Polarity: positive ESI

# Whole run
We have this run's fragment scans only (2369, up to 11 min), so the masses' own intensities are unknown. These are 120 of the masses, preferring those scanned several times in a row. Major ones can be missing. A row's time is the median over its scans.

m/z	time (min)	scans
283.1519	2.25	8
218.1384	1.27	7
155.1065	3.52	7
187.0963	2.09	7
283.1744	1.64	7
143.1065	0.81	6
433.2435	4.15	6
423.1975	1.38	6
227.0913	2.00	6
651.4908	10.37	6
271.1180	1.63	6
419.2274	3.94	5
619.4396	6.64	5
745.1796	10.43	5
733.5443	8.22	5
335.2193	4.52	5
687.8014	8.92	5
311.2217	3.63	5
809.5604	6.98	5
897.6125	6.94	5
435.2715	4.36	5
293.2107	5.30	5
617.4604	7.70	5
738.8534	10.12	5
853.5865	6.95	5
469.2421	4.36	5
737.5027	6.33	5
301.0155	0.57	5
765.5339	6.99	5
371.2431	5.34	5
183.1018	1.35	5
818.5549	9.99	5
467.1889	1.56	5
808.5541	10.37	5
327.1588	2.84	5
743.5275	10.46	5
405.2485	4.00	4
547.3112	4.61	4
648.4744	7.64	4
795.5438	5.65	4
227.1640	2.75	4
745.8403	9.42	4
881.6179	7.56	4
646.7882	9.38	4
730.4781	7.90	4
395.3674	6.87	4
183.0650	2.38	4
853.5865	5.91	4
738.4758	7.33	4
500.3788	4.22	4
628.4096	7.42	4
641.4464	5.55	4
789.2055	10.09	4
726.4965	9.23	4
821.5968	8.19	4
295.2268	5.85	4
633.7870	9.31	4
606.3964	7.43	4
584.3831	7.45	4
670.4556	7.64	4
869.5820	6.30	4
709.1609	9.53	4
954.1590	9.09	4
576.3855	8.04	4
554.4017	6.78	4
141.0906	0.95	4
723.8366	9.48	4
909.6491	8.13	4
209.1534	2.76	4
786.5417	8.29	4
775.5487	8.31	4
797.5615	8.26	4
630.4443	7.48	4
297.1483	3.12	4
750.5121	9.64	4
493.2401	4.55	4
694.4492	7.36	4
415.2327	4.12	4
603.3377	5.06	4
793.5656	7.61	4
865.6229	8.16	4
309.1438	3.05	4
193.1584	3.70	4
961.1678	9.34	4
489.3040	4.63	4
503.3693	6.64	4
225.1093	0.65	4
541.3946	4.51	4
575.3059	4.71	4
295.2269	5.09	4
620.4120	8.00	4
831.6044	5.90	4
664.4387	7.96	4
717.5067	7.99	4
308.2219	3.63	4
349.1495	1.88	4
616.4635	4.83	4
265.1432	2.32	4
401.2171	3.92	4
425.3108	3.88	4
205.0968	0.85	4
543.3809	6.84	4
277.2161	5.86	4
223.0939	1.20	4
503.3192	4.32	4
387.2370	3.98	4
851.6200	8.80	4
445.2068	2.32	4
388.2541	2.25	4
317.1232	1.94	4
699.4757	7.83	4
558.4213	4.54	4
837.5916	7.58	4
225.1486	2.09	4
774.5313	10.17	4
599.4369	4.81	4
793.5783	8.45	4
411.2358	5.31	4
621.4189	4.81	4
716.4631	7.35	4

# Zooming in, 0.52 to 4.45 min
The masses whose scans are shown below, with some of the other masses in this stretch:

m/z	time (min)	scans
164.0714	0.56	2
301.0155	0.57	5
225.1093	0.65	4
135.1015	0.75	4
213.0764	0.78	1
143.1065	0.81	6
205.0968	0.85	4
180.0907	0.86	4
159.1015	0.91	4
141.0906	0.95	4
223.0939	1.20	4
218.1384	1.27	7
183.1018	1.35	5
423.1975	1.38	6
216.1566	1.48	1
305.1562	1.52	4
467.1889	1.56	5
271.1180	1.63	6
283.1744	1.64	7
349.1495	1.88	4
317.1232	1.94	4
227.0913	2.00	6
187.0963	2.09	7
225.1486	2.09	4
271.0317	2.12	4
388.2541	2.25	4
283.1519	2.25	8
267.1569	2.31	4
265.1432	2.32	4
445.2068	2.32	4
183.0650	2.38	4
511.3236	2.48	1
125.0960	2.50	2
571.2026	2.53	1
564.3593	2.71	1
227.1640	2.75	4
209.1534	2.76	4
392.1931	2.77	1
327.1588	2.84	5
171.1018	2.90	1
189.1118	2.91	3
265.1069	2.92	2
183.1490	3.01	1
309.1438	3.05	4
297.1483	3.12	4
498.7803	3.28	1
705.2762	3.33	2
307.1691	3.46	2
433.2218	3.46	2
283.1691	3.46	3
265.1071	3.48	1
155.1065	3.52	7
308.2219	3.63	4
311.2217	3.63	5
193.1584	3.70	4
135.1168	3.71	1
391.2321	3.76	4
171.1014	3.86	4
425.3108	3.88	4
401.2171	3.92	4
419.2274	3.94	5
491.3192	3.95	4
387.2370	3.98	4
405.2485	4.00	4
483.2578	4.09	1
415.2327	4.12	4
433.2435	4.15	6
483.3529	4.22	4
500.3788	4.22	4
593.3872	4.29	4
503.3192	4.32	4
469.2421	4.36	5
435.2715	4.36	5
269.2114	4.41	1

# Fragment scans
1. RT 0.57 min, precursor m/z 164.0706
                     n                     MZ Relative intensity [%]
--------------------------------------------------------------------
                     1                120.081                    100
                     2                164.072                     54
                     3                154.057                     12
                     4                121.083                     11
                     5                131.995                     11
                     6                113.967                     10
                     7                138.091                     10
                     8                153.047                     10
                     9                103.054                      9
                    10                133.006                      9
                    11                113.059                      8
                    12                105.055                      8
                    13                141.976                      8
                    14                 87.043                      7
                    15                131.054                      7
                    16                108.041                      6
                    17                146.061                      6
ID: Likely formula C9H9NO2 ([M+H]+, ion C9H10NO2+).
Assigned peaks: 164.072 C9H10NO2+ precursor; 120.081 C8H10N+ (CO2 lost); 103.054 C8H7+ (CH3NO2 lost); 87.043 C4H7O2+ (C5H3N lost)

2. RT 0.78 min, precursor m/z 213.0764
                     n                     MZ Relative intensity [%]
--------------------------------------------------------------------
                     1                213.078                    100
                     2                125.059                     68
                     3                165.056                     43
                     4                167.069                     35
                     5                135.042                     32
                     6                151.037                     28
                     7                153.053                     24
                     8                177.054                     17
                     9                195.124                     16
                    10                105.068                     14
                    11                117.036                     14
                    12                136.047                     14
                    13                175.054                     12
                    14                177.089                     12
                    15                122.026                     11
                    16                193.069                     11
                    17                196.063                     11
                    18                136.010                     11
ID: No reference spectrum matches. No formula scored well. Neutral losses: HF to 193.069, 2 H2O to 177.054.

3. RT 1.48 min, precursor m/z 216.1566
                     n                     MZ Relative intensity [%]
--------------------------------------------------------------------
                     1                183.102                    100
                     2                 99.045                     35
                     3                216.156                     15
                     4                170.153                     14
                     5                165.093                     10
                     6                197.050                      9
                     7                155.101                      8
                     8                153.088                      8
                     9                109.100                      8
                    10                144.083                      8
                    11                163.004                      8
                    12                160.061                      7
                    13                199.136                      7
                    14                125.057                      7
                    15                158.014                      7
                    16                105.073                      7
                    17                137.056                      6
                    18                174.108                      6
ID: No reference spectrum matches. No formula scored well.

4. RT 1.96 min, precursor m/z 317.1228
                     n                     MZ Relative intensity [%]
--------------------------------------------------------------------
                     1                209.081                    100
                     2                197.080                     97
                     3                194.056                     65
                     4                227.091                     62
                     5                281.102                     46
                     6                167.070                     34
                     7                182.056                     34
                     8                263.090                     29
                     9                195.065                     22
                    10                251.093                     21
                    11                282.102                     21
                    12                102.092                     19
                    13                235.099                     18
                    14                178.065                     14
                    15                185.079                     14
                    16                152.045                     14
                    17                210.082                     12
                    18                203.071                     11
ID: Composition C14H21O8+; not identified further. Possibly formed in the source.
Assigned peaks: 281.102 C14H17O6+ (2 H2O lost); 227.091 C11H15O5+ (C3H6O3 lost); 209.081 C11H13O4+; 203.071 C12H11O3+; 197.080 C10H13O4+; 195.065 C10H11O4+; 194.056 C10H10O4+•; 182.056 C9H10O4+•; 167.070 C9H11O3+

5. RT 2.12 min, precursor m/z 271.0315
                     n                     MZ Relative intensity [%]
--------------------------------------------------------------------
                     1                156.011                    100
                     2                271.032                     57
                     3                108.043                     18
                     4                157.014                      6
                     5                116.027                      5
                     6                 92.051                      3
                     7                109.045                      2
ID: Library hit: sulfamethizole; C9H10N4O2S2; [M+H]+; Cc1nnc(NS(=O)(=O)c2ccc(N)cc2)s1. No standard was run, so an isomer is possible. Belongs to Benzene and substituted derivatives.
Assigned peaks: 271.032 C9H11N4O2S2+ precursor; 156.011 C6H6NO2S+ (*S(=O)(=O)c1ccc(N)cc1); 116.027 C3H6N3S+; 108.043 C4H4N4+•

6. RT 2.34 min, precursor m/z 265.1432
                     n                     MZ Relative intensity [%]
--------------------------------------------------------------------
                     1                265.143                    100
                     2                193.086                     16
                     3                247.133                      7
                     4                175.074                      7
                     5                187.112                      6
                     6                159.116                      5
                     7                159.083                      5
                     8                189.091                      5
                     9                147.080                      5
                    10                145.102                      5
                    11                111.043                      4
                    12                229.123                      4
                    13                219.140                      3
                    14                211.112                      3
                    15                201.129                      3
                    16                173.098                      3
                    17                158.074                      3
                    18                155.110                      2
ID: Composition C15H21O4+; not identified further.
Assigned peaks: 265.143 C15H21O4+ precursor; 247.133 C15H19O3+ (H2O lost); 211.112 C15H15O+ (3 H2O lost); 193.086 C11H13O3+ (C4H8O lost); 189.091 C12H13O2+ (C3H8O2 lost); 187.112 C13H15O+ (C2H6O3 lost); 159.116 C12H15+; 147.080 C10H11O+; 145.102 C11H13+; 111.043 C6H7O2+

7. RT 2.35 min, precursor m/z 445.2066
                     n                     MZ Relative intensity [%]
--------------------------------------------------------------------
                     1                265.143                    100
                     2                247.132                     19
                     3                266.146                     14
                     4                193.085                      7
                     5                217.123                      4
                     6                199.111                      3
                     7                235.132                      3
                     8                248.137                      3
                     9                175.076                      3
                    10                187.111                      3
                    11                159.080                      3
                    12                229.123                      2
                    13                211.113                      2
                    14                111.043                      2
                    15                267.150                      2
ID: C21H32O10, [M+H]+, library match (level 2). SMILES CC(C=CC1(O)C2(C)COC1(C)CC(OC1OC(CO)C(O)C(O)C1O)C2)=CC(=O)O Isomers are not excluded. Belongs to Lipids and lipid-like molecules / Prenol lipids.
Assigned peaks: 265.143 C15H21O4+; 247.132 C15H19O3+; 235.132 C14H19O3+; 229.123 C15H17O2+; 217.123 C14H17O2+; 199.111 C14H15O+; 193.085 C11H13O3+; 187.111 C13H15O+; 111.043 C6H7O2+

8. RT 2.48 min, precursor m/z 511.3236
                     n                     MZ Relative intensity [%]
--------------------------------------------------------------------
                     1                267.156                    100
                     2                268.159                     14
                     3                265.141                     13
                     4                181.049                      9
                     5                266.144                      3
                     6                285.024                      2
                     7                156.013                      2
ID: Composition C26H48NaO8+; not identified further.
Assigned peaks: 267.156 C13H24NaO4+; 265.141 C13H22NaO4+; 181.049 C9H9O4+

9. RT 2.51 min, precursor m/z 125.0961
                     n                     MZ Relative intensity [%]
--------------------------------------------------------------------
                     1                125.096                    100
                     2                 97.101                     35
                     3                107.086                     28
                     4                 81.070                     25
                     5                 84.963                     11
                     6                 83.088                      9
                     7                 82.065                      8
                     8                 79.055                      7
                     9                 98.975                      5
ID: Composition C8H13O+; not identified further.
Assigned peaks: 125.096 C8H13O+ precursor; 107.086 C8H11+ (H2O lost); 97.101 C7H13+ (CO lost); 81.070 C6H9+ (C2H4O lost)
Possible structures for C8H12O [M+H]+ (probability): 0.04 2,5,5-trimethylcyclopent-2-en-1-one, CC1=CCC(C)(C)C1=O; 0.04 2,3-Dimethyl-2-cyclohexen-1-one, CC1=C(C)C(=O)CCC1; 0.03 3,5-dimethylhexa-2,4-dienal, CC(C)=CC(C)=CC=O; 0.03 CC1=C(C=O)C(C)CC1 (in silico); 0.86 none of these

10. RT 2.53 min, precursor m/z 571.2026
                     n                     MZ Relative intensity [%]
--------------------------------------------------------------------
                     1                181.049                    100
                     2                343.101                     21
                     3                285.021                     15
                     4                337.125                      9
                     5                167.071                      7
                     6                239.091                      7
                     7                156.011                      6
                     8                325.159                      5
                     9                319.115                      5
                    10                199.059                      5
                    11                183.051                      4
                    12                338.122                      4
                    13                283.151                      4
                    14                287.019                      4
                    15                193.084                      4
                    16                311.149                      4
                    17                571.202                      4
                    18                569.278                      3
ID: Likely formula C26H34O14 ([M+H]+, ion C26H35O14+). Class: Tannins.
Assigned peaks: 571.202 C26H35O14+ precursor; 343.101 C15H19O9+; 325.159 C24H21O+; 239.091 C12H15O5+; 199.059 C9H11O5+; 181.049 C9H9O4+

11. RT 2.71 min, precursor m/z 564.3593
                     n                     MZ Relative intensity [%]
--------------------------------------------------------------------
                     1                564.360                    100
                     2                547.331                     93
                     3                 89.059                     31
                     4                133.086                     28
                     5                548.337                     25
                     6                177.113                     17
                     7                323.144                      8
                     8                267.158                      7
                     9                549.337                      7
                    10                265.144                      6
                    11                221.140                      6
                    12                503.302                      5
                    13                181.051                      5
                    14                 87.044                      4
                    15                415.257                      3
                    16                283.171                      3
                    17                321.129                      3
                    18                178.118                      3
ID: dodecaethylene glycol, OCCOCCOCCOCCOCCOCCOCCOCCOCCOCCOCCOCCO; C24H50O13, [M+NH4]+. No standard was run. Class: Organooxygen compounds.
Assigned peaks: 564.360 C24H54NO13+ precursor; 547.331 C24H51O13+ (NH3 lost); 267.158 C15H23O4+; 265.144 C15H21O4+; 177.113 C8H17O4+ (*CCOCCOCCOCCO); 133.086 C6H13O3+ (*CCOCCOCCO); 89.059 C4H9O2+ (*CCOCCO)
Possible structures for C24H50O13 [M+NH4]+ (probability): 0.93 dodecaethylene glycol, OCCOCCOCCOCCOCCOCCOCCOCCOCCOCCOCCOCCO; 0.07 none of these

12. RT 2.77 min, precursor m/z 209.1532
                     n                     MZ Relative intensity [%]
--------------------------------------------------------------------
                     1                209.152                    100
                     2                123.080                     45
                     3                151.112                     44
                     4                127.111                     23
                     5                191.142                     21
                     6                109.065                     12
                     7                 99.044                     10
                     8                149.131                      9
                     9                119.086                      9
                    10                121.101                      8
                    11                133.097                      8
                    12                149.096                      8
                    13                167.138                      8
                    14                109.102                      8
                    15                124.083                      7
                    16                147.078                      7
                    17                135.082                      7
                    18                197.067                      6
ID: Composition C13H21O2+; not identified further.
Assigned peaks: 209.152 C13H21O2+ precursor; 191.142 C13H19O+ (H2O lost); 151.112 C10H15O+ (C3H6O lost); 149.131 C11H17+ (C2H4O2 lost); 149.096 C10H13O+ (C3H8O lost); 127.111 C8H15O+ (C5H6O lost); 123.080 C8H11O+ (C5H10O lost); 121.101 C9H13+ (C4H8O2 lost); 119.086 C9H11+ (C4H10O2 lost); 109.102 C8H13+; 109.065 C7H9O+; 99.044 C5H7O2+
Possible structures (probability): 0.10 CC(=O)C=CC12OC1(C)CCCC2(C)C as [M+H]+; 0.04 hydroxy-beta-ionone, CC(=O)C=CC1=C(C)CC(O)CC1(C)C as [M+H]+; 0.03 9-Epiblumenol B, CC1=CC(=O)CC(C)(C)C1(O)CCC(C)O as [M+H-H2O]+; 0.83 none of these

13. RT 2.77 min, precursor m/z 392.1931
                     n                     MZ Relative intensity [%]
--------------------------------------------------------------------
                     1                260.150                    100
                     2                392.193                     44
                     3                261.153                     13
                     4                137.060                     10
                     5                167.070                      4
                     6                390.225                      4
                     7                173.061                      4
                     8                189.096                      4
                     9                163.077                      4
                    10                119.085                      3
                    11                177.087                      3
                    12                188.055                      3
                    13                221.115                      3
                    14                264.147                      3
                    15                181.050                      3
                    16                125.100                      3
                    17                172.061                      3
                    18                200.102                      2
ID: Likely formula C18H25N5O5 ([M+H]+, ion C18H26N5O5+). Class: Purine nucleosides.
Assigned peaks: 392.193 C18H26N5O5+ precursor; 260.150 C13H18N5O+; 167.070 C9H11O3+; 137.060 C8H9O2+
Possible structures for C18H25N5O5 [M+H]+ (probability): 0.19 CCCCCC(O)c1cnc2c3ncn(C4OC(CO)C(O)C4O)c3ncn12 (in silico); 0.12 CCCCCC(O)C#Cc1nc(N)c2ncn(C3OC(CO)C(O)C3O)c2n1; 0.69 none of these

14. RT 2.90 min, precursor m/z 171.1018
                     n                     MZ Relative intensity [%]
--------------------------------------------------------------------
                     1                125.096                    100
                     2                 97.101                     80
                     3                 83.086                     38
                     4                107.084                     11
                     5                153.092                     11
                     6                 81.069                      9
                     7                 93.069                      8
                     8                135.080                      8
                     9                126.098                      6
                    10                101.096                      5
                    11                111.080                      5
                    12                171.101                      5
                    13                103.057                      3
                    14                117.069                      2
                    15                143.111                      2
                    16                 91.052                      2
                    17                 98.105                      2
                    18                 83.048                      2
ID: Composition C9H15O3+; not identified further.
Assigned peaks: 171.101 C9H15O3+ precursor; 153.092 C9H13O2+ (H2O lost); 135.080 C9H11O+ (2 H2O lost); 125.096 C8H13O+ (CH2O2 lost); 111.080 C7H11O+ (C2H4O2 lost); 107.084 C8H11+ (CH2O2 + H2O lost); 101.096 C6H13O+ (C3H2O2 lost); 97.101 C7H13+ (C2H2O3 lost); 93.069 C7H9+ (C2H6O3 lost); 83.086 C6H11+ (C3H4O3 lost); 81.069 C6H9+ (C3H6O3 lost)

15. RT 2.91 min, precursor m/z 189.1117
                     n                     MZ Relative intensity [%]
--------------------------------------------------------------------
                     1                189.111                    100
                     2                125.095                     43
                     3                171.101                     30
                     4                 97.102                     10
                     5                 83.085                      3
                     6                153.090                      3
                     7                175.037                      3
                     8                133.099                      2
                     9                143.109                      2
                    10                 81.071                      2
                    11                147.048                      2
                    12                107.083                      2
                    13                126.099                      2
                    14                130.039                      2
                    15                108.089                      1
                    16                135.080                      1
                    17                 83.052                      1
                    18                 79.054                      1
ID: C9H16O4, seen as [M+H]+. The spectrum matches Azelaic acid, C(CCCCC(=O)O)CCC(=O)O (MSI level 2). Compound class: Fatty Acyls.
Assigned peaks: 189.111 C9H17O4+ precursor; 171.101 C9H15O3+ (H2O lost); 135.080 C9H11O+ (3 H2O lost); 125.095 C8H13O+ (CH2O2 + H2O lost); 83.085 C6H11+

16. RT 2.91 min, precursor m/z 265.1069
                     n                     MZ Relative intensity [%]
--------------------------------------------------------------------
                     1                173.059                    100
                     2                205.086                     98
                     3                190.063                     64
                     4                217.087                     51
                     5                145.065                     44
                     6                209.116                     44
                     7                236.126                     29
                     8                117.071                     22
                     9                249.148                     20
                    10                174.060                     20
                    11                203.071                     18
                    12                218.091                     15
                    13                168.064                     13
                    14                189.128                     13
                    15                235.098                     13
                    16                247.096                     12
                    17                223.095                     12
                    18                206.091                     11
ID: Composition C14H17O5+; not identified further.
Assigned peaks: 247.096 C14H15O4+ (H2O lost); 217.087 C13H13O3+ (CH4O2 lost); 205.086 C12H13O3+ (C2H4O2 lost); 203.071 C12H11O3+ (C2H6O2 lost); 190.063 C11H10O3+•; 173.059 C11H9O2+ (C3H8O3 lost); 145.065 C10H9O+

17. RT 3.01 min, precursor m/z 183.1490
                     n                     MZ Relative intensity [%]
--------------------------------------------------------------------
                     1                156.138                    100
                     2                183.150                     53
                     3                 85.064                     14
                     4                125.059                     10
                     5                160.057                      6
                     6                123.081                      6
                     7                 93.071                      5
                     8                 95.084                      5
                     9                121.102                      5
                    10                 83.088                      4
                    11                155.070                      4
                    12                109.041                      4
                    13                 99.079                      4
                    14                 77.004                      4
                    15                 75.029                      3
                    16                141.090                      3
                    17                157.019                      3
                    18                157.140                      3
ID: Likely formula C10H18N2O ([M+H]+, ion C10H19N2O+).
Assigned peaks: 183.150 C10H19N2O+ precursor; 156.138 C9H18NO+ (HCN lost); 123.081 C8H11O+ (C2H8N2 lost); 85.064 C5H9O+ (C5H10N2 lost)

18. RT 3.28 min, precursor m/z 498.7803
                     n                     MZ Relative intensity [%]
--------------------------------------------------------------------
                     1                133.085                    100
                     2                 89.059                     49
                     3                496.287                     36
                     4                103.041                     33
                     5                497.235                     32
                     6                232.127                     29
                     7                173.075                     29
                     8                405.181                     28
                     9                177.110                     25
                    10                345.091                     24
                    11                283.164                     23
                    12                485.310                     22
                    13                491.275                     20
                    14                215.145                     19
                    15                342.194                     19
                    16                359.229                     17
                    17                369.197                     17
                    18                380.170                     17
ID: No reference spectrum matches. No formula scored well. Small ions: 89.059 C4H9O2+. Often a marker: 89.059 (polyethylene glycol unit); isomers are possible.

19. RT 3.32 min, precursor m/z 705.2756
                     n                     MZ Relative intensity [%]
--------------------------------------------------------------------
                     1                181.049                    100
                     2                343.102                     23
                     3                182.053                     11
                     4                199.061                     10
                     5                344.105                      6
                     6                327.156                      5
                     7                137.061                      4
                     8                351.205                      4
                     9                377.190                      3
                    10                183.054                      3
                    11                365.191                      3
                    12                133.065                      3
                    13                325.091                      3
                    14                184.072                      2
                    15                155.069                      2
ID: Likely formula C35H44O15 ([M+H]+, ion C35H45O15+). Class: Lignan glycosides.
Assigned peaks: 343.102 C15H19O9+; 199.061 C9H11O5+; 181.049 C9H9O4+
Possible structures for C35H44O15 [M+H]+ (probability): 0.16 COc1cc(CC(CO)C(CO)Cc2ccc(OC3OC(COC(=O)c4cc(OC)c(O)c(OC)c4)C(O)C(O)C3O)c(OC)c2)ccc1O (in silico); 0.84 none of these

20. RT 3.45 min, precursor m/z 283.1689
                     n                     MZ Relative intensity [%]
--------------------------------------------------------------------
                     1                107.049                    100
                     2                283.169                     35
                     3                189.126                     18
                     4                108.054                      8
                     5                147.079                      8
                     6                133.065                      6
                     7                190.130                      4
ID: Composition C19H23O2+; not identified further.
Assigned peaks: 283.169 C19H23O2+ precursor; 189.126 C13H17O+ (C6H6O lost); 147.079 C10H11O+; 133.065 C9H9O+; 107.049 C7H7O+
Possible structures for C19H24O3 [M+H-H2O]+ (probability): 0.10 Centrolobol, Oc1ccc(CCCCC(O)CCc2ccc(O)cc2)cc1; 0.90 none of these

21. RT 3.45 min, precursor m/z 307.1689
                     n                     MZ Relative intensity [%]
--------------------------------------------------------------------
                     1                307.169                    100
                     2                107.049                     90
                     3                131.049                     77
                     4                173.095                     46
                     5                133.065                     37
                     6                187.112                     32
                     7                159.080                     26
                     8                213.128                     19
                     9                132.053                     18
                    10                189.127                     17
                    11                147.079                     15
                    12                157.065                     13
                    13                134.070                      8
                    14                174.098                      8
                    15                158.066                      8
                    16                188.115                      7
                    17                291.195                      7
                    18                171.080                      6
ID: Composition C21H23O2+; not identified further.
Assigned peaks: 307.169 C21H23O2+ precursor; 189.127 C13H17O+; 187.112 C13H15O+; 173.095 C12H13O+; 171.080 C12H11O+; 159.080 C11H11O+; 157.065 C11H9O+; 147.079 C10H11O+; 133.065 C9H9O+; 131.049 C9H7O+; 107.049 C7H7O+

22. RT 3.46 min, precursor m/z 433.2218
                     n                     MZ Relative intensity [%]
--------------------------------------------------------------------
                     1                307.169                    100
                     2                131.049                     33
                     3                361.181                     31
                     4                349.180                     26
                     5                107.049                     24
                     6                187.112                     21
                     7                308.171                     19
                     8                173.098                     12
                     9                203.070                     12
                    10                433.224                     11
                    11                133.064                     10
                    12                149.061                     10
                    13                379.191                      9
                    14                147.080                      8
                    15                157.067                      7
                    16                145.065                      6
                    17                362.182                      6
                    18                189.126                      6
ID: Likely formula C24H32O7 ([M+H]+, ion C24H33O7+).
Assigned peaks: 433.224 C24H33O7+ precursor; 379.191 C24H27O4+ (3 H2O lost); 361.181 C24H25O3+; 349.180 C23H25O3+; 307.169 C21H23O2+; 203.070 C12H11O3+; 189.126 C13H17O+; 187.112 C13H15O+; 147.080 C10H11O+; 145.065 C10H9O+; 133.064 C9H9O+; 131.049 C9H7O+; 107.049 C7H7O+

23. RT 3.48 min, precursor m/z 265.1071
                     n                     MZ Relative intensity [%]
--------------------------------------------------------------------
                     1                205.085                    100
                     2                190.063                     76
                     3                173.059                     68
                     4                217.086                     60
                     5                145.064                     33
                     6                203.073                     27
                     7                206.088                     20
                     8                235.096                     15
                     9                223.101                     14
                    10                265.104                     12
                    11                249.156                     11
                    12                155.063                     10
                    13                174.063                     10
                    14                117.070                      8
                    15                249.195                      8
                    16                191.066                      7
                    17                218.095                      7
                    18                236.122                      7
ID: Composition C14H17O5+; not identified further.
Assigned peaks: 265.104 C14H17O5+ precursor; 235.096 C13H15O4+ (CH2O lost); 217.086 C13H13O3+ (CH4O2 lost); 205.085 C12H13O3+ (C2H4O2 lost); 190.063 C11H10O3+•; 173.059 C11H9O2+ (C3H8O3 lost); 145.064 C10H9O+; 117.070 C9H9+

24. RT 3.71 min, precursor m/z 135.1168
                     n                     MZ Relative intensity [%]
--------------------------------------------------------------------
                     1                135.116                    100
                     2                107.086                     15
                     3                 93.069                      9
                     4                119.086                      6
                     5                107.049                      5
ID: Composition C10H15+; not identified further.
Assigned peaks: 135.116 C10H15+ precursor; 119.086 C9H11+ (CH4 lost); 107.086 C8H11+ (C2H4 lost); 93.069 C7H9+ (C3H6 lost)

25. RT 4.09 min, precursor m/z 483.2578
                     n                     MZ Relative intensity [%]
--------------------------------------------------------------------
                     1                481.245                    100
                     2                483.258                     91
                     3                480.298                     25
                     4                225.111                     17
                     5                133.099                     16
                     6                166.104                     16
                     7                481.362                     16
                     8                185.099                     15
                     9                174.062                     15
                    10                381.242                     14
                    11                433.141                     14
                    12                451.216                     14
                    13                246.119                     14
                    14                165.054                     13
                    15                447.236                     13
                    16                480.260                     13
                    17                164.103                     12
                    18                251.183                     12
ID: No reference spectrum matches. No formula scored well. Neutral losses: 2 H2O to 447.236.

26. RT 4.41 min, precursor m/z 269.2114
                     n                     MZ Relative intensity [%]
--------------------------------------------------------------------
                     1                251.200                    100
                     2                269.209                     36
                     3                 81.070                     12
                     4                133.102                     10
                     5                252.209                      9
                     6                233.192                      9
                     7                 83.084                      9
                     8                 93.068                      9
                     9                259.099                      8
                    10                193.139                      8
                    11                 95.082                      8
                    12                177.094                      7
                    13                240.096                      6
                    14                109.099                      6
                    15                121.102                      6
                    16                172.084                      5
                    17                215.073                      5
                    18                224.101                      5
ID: Composition C16H29O3+; not identified further.
Assigned peaks: 269.209 C16H29O3+ precursor; 251.200 C16H27O2+ (H2O lost); 81.070 C6H9+

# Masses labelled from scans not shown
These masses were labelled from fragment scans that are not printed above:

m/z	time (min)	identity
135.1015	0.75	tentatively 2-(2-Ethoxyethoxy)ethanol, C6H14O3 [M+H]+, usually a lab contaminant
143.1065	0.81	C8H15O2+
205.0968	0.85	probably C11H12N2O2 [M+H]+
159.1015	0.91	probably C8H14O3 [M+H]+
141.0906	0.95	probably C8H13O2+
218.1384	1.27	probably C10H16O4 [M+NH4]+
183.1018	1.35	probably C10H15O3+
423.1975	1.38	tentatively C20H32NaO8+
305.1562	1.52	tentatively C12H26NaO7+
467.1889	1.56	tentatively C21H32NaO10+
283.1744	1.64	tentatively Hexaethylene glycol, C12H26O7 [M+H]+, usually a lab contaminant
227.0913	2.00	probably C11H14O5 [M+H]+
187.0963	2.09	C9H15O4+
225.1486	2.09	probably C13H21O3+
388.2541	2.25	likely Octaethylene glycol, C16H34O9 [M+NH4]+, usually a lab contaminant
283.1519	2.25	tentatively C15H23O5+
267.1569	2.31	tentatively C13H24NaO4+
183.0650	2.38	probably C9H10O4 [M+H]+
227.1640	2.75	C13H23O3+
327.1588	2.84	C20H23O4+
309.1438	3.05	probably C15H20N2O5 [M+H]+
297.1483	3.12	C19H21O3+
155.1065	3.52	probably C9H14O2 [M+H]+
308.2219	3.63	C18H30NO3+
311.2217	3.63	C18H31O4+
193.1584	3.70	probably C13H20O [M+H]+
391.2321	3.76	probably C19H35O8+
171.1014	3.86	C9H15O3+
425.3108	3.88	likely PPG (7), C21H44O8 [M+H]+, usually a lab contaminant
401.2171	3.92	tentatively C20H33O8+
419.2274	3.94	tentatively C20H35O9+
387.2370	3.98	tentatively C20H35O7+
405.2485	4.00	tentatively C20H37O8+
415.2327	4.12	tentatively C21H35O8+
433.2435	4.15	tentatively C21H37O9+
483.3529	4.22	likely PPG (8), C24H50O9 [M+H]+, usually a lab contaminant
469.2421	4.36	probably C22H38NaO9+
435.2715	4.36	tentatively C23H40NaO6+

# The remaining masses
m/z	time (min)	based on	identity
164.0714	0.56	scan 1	probably C9H9NO2 [M+H]+
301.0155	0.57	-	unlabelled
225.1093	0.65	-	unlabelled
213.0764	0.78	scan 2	unlabelled
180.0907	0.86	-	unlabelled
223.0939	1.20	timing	probably [M+Na]+ of the molecule that gives 218.1384 (C10H16O4)
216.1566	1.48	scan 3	unlabelled
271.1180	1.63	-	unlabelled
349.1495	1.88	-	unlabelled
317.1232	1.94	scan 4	C14H21O8+
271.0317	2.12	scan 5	putatively sulfamethizole, C9H10N4O2S2 [M+H]+, often an added standard
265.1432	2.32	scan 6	C15H21O4+
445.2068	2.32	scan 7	putatively CC(C=CC1(O)C2(C)COC1(C)CC(OC1OC(CO)C(O)C(O)C1O)C2)=CC(=O)O or an isomer, C21H32O10 [M+H]+
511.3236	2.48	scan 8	C26H48NaO8+
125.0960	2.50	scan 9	C8H13O+
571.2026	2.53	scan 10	probably C26H34O14 [M+H]+
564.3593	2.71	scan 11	dodecaethylene glycol, C24H50O13 [M+NH4]+, usually a lab contaminant
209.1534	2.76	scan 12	C13H21O2+
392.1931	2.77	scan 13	probably C18H25N5O5 [M+H]+
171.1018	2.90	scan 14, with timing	probably [M+H-H2O]+ of the molecule that gives 189.1118 (putatively Azelaic acid)
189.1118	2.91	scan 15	putatively Azelaic acid, C9H16O4 [M+H]+
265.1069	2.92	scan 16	C14H17O5+
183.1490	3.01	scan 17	probably C10H18N2O [M+H]+
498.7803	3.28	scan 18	unlabelled
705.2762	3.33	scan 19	probably C35H44O15 [M+H]+
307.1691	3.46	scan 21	C21H23O2+
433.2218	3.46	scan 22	probably C24H32O7 [M+H]+
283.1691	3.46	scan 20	C19H23O2+
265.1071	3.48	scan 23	C14H17O5+
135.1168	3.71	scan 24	C10H15+
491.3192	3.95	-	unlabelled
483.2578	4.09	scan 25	unlabelled
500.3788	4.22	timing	probably [M+NH4]+ of the molecule that gives 483.3529 (likely PPG (8)), usually a lab contaminant
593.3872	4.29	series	likely a PEG-type polymer or detergent, one of a series 44.026 Da apart in neutral mass
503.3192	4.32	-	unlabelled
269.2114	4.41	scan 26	C16H29O3+

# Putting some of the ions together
- At 1.27 min, 2 masses probably come from one molecule, C10H16O4: 218.1384 [M+NH4]+ and 223.0939 [M+Na]+.
- At 2.91 min, 2 masses probably come from one molecule, putatively Azelaic acid (C9H16O4): 189.1118 [M+H]+ and 171.1018 [M+H-H2O]+.
- At 4.22 min, 2 masses probably come from one molecule, likely PPG (8) (C24H50O9), usually a lab contaminant: 483.3529 [M+H]+ and 500.3788 [M+NH4]+.